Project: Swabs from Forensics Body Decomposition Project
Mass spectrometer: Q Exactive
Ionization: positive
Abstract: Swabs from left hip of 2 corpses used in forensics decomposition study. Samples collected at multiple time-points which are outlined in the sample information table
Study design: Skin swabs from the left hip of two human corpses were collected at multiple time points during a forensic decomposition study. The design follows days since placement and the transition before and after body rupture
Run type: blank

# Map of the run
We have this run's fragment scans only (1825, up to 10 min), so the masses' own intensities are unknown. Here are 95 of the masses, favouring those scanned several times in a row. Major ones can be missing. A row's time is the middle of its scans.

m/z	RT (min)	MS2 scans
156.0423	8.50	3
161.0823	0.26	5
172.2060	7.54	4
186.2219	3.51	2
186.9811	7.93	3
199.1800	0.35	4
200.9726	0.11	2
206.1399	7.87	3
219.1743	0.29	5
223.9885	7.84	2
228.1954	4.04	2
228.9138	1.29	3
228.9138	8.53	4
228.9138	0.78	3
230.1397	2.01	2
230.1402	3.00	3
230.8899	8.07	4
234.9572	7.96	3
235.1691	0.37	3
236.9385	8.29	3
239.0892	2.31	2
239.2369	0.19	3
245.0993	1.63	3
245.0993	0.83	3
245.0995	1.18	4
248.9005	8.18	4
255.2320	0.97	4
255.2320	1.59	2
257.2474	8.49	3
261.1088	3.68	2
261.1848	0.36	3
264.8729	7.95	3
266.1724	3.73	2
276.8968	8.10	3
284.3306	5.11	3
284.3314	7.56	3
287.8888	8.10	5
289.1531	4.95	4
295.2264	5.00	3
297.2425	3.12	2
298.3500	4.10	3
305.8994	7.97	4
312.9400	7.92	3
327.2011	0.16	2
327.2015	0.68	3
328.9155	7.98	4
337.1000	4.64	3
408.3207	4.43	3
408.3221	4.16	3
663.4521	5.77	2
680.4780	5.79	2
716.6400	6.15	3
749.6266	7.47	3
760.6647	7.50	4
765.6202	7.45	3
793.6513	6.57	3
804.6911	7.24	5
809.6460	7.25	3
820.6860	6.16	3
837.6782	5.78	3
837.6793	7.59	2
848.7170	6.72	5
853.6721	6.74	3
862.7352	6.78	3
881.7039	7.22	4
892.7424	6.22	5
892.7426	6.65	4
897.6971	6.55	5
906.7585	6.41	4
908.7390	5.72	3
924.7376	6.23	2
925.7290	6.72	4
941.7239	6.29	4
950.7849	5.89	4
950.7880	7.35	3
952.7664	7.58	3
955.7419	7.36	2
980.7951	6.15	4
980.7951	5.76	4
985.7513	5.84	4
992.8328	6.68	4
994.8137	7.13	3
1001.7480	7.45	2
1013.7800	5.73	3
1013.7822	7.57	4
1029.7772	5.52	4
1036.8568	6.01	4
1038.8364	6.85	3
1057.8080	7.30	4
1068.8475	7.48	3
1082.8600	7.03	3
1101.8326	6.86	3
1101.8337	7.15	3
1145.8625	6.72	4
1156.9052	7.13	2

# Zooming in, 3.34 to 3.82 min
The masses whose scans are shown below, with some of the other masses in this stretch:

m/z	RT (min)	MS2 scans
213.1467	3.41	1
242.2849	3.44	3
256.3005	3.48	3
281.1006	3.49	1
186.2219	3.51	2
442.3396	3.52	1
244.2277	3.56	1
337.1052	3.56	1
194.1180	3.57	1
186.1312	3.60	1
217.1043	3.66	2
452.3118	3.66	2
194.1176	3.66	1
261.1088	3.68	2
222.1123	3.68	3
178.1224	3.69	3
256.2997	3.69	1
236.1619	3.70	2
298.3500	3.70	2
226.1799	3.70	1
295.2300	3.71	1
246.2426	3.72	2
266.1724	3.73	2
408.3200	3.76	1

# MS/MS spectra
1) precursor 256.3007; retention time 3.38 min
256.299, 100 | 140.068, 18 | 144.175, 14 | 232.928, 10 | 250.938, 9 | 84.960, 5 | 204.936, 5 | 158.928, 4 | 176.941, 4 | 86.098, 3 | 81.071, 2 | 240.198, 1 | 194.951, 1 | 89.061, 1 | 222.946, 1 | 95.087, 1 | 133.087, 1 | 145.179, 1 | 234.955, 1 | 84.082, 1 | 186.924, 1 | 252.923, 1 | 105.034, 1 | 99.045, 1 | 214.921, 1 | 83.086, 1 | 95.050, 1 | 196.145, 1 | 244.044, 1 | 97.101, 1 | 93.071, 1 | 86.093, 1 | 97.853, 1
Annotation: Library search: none. No formula scored well. Fragments with one fitting formula: 144.175 C9H22N+, 86.098 C5H12N+.

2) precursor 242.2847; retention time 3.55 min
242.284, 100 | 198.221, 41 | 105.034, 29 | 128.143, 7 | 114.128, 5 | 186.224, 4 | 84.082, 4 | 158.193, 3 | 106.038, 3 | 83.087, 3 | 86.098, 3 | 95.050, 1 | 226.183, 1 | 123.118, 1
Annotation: Ion formula C16H36N+; adduct and structure open. Class: Organonitrogen compounds.
Annotated peaks:
83.087: C6H11+
86.098: C5H12N+ (loss of C11H24)
114.128: C7H16N+ (loss of C9H20)
128.143: C8H18N+ (loss of C8H18)
198.221: C13H28N+ (loss of C3H8)
242.284: C16H36N+ (precursor)

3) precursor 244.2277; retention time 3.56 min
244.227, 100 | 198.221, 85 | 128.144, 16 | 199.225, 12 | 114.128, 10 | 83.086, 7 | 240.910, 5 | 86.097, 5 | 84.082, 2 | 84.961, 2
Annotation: Ion C14H30NO2+, likely [M+H]+ of C14H29NO2; structure open. Class: Carboxylic acids and derivatives.
Annotated peaks:
83.086: C6H11+ (loss of C8H19NO2)
86.097: C5H12N+ (loss of C9H18O2)
114.128: C7H16N+ (loss of C7H14O2)
128.144: C8H18N+ (loss of C6H12O2)
198.221: C13H28N+ (loss of CH2O2)
244.227: C14H30NO2+ (precursor)

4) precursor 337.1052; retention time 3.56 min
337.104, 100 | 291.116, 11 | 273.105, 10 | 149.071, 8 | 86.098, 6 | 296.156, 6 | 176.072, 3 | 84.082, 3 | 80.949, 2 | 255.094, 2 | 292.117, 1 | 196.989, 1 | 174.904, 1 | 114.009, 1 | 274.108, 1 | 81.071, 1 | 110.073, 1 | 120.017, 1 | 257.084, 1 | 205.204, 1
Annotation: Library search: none. No formula scored well. Fragments with one fitting formula: 86.098 C5H12N+, 84.082 C5H10N+, 81.071 C6H9+.

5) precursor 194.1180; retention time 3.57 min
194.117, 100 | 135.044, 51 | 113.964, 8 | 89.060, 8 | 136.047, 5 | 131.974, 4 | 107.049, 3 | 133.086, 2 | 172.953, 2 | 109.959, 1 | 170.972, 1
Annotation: Ion formula C11H16NO2+; adduct and structure open.
Annotated peaks:
107.049: C7H7O+ (loss of C4H9NO)
135.044: C8H7O2+ (loss of C3H9N)
194.117: C11H16NO2+ (precursor)

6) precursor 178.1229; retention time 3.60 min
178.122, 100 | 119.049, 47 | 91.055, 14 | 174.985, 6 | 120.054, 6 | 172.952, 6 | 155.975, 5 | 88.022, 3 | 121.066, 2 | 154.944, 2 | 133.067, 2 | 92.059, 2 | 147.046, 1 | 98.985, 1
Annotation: Ion formula C11H16NO+; adduct and structure open.
Annotated peaks:
91.055: C7H7+ (loss of C4H9NO)
119.049: C8H7O+ (loss of C3H9N)
121.066: C8H9O+ (loss of C3H7N)
178.122: C11H16NO+ (precursor)

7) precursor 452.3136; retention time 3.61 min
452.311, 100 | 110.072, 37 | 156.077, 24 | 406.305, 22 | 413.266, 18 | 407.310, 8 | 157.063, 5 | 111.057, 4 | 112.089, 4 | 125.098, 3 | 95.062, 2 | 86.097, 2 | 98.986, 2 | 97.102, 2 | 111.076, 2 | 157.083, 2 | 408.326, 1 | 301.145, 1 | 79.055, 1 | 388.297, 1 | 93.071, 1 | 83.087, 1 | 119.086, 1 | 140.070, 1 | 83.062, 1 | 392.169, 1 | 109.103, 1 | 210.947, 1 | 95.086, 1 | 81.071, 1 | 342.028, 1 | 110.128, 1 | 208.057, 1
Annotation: Ion C24H42N3O5+, likely [M+H]+ of C24H41N3O5; structure open. Class: Carboxylic acids and derivatives.
Annotated peaks:
86.097: C5H12N+
95.062: C5H7N2+
97.102: C7H13+
110.072: C5H8N3+
125.098: C8H13O+
156.077: C6H10N3O2+
406.305: C23H40N3O3+ (loss of CH2O2)
452.311: C24H42N3O5+ (precursor)
Structure candidates for C24H41N3O5 [M+H]+, most likely first:
O=C(O)CCCCCCCCCCCCCCCCC(=O)NC(Cc1cnc[nH]1)C(=O)O (in silico) 12%
O=C(CCCCCCCC1OC1CCCCCCCCO)NC(Cc1cnc[nH]1)C(=O)O (in silico) 4%
not listed 84%

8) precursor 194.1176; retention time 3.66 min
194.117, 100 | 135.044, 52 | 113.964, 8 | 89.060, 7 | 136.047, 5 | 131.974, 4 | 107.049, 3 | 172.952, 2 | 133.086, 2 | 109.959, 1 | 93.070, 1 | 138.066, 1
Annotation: Ion formula C11H16NO2+; adduct and structure open.
Annotated peaks:
107.049: C7H7O+ (loss of C4H9NO)
135.044: C8H7O2+ (loss of C3H9N)
194.117: C11H16NO2+ (precursor)

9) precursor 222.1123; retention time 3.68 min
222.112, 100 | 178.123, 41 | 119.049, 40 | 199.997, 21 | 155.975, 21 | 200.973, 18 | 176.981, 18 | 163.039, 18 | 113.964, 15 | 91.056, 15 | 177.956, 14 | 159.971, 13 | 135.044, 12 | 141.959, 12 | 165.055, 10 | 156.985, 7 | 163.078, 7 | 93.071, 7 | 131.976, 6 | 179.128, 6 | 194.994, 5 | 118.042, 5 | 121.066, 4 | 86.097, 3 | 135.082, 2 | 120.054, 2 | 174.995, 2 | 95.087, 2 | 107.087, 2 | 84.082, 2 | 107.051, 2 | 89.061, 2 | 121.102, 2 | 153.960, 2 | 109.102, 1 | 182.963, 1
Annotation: Ion C12H16NO3+, likely [M+H]+ of C12H15NO3; structure open.

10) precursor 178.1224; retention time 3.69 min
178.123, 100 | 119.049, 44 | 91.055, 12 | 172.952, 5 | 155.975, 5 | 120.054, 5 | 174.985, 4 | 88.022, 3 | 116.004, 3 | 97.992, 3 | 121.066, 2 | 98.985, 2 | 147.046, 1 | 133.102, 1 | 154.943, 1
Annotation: Ion formula C11H16NO+; adduct and structure open.
Annotated peaks:
91.055: C7H7+ (loss of C4H9NO)
119.049: C8H7O+ (loss of C3H9N)
178.123: C11H16NO+ (precursor)

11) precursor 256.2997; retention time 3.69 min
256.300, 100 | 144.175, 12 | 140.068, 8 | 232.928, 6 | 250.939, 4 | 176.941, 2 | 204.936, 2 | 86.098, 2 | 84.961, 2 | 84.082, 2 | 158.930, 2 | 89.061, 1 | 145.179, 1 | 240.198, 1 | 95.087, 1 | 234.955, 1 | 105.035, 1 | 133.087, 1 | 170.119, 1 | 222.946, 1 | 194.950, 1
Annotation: Ion formula C17H38N+; adduct and structure open. This scan alone may not settle the call.

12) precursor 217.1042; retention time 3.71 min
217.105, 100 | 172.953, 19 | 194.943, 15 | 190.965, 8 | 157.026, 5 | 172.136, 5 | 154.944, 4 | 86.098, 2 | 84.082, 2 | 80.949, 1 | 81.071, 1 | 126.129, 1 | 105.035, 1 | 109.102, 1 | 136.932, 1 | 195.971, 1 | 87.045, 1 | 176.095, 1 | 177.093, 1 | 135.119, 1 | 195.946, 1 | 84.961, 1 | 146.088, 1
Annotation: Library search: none. No formula scored well. Fragments with one fitting formula: 81.071 C6H9+.

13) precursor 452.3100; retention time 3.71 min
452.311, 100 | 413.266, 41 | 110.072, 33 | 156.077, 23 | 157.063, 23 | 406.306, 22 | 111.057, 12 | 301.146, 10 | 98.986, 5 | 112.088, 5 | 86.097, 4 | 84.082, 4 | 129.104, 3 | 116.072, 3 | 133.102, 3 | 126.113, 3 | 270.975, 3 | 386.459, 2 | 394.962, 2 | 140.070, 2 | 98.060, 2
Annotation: Ion C24H42N3O5+, likely [M+H]+ of C24H41N3O5; structure open. Class: Carboxylic acids and derivatives. This scan alone may not settle the call.
Annotated peaks:
84.082: C5H10N+
86.097: C5H12N+
98.060: C5H8NO+
110.072: C5H8N3+
111.057: C5H7N2O+
112.088: C5H10N3+
116.072: C5H10NO2+
129.104: C6H13N2O+
133.102: C10H13+
140.070: C7H10NO2+
156.077: C6H10N3O2+
406.306: C23H40N3O3+ (loss of CH2O2)
452.311: C24H42N3O5+ (precursor)
Structure candidates for C24H41N3O5 [M+H]+, most likely first:
O=C(O)CCCCCCCCCCCCCCCCC(=O)NC(Cc1cnc[nH]1)C(=O)O (in silico) 10%
O=C(CCCCCCCC1OC1CCCCCCCCO)NC(Cc1cnc[nH]1)C(=O)O (in silico) 3%
not listed 87%

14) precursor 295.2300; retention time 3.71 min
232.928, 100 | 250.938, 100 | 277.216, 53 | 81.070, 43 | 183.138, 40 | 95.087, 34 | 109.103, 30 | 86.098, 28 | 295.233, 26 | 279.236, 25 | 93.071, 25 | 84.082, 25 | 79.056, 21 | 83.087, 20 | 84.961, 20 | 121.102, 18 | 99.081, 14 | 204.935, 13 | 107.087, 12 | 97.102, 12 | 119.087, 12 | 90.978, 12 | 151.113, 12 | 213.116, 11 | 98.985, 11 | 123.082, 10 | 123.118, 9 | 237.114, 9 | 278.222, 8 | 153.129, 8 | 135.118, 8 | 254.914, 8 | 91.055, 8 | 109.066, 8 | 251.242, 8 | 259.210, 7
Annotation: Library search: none. No formula scored well. Fragments with one fitting formula: 153.129 C10H17O+, 151.113 C10H15O+, 135.118 C10H15+, 123.118 C9H15+, 123.082 C8H11O+, 121.102 C9H13+, 119.087 C9H11+, 109.103 C8H13+, 109.066 C7H9O+, 107.087 C8H11+, 97.102 C7H13+, 95.087 C7H11+, 93.071 C7H9+, 91.055 C7H7+, 86.098 C5H12N+, 84.082 C5H10N+, 83.087 C6H11+, 81.070 C6H9+, 79.056 C6H7+.

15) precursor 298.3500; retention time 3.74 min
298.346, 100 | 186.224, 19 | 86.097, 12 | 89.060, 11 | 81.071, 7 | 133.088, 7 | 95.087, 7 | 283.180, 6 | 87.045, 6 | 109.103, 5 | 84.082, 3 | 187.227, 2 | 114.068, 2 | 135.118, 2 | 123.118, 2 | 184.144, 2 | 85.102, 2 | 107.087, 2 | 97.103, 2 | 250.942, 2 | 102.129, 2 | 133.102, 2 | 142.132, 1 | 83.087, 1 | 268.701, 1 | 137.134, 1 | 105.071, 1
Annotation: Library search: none. No formula scored well. Fragments with one fitting formula: 102.129 C6H16N+, 95.087 C7H11+, 89.060 C4H9O2+, 87.045 C4H7O2+, 86.097 C5H12N+, 85.102 C6H13+, 84.082 C5H10N+, 83.087 C6H11+, 81.071 C6H9+.

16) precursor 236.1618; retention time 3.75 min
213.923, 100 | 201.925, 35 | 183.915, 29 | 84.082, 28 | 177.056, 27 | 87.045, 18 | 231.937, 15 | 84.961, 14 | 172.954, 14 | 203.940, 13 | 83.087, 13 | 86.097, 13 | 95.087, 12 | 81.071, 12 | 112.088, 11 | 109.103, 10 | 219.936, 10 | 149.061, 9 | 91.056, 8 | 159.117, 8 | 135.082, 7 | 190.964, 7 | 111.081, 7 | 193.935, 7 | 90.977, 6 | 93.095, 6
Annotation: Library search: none. No formula scored well. Fragments with one fitting formula: 109.103 C8H13+, 95.087 C7H11+, 87.045 C4H7O2+, 86.097 C5H12N+, 84.082 C5H10N+, 83.087 C6H11+, 81.071 C6H9+.

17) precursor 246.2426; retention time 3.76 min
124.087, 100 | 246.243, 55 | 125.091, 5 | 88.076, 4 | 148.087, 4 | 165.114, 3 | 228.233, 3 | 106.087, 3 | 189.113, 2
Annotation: Ion formula C14H32NO2+; adduct and structure open.

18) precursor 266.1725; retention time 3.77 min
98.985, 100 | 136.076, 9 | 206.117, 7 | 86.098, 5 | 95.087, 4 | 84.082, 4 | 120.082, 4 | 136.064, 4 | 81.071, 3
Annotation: Ion formula probably C15H24NO3+. Possibly formed in the source. Some main peaks are unassigned, so the spectrum may be mixed.

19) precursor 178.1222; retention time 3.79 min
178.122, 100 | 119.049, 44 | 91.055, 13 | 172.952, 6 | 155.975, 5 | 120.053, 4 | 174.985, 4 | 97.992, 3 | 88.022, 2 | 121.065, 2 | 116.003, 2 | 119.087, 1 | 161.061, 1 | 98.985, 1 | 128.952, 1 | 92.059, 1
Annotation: Ion formula C11H16NO+; adduct and structure open.
Annotated peaks:
91.055: C7H7+ (loss of C4H9NO)
119.049: C8H7O+ (loss of C3H9N)
121.065: C8H9O+ (loss of C3H7N)
178.122: C11H16NO+ (precursor)

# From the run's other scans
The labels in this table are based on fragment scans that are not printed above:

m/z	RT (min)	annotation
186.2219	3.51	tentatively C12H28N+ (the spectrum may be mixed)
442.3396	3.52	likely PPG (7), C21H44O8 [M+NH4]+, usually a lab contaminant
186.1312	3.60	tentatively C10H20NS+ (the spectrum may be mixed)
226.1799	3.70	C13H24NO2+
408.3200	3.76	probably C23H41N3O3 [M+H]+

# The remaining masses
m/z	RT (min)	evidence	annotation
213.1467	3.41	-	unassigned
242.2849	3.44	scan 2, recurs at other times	C16H36N+ (perhaps background, or a peak's tail)
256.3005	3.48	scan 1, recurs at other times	unassigned (perhaps background, or a peak's tail)
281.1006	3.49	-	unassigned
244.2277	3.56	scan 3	probably C14H29NO2 [M+H]+
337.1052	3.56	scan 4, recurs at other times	unassigned (perhaps background, or a peak's tail)
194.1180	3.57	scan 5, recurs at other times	C11H16NO2+ (perhaps background, or a peak's tail)
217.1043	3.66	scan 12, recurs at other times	unassigned (perhaps background, or a peak's tail)
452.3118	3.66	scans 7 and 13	probably C24H41N3O5 [M+H]+
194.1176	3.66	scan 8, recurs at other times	C11H16NO2+ (perhaps background, or a peak's tail)
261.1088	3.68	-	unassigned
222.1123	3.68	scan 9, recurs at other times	probably C12H15NO3 [M+H]+ (perhaps background, or a peak's tail)
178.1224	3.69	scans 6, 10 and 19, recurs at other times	C11H16NO+ (perhaps background, or a peak's tail)
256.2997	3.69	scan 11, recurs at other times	probably C17H38N+ (perhaps background, or a peak's tail)
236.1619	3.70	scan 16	unassigned
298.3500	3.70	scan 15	unassigned
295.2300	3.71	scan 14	unassigned
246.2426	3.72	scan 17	probably C14H32NO2+
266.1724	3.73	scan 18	tentatively C15H24NO3+ (the spectrum may be mixed)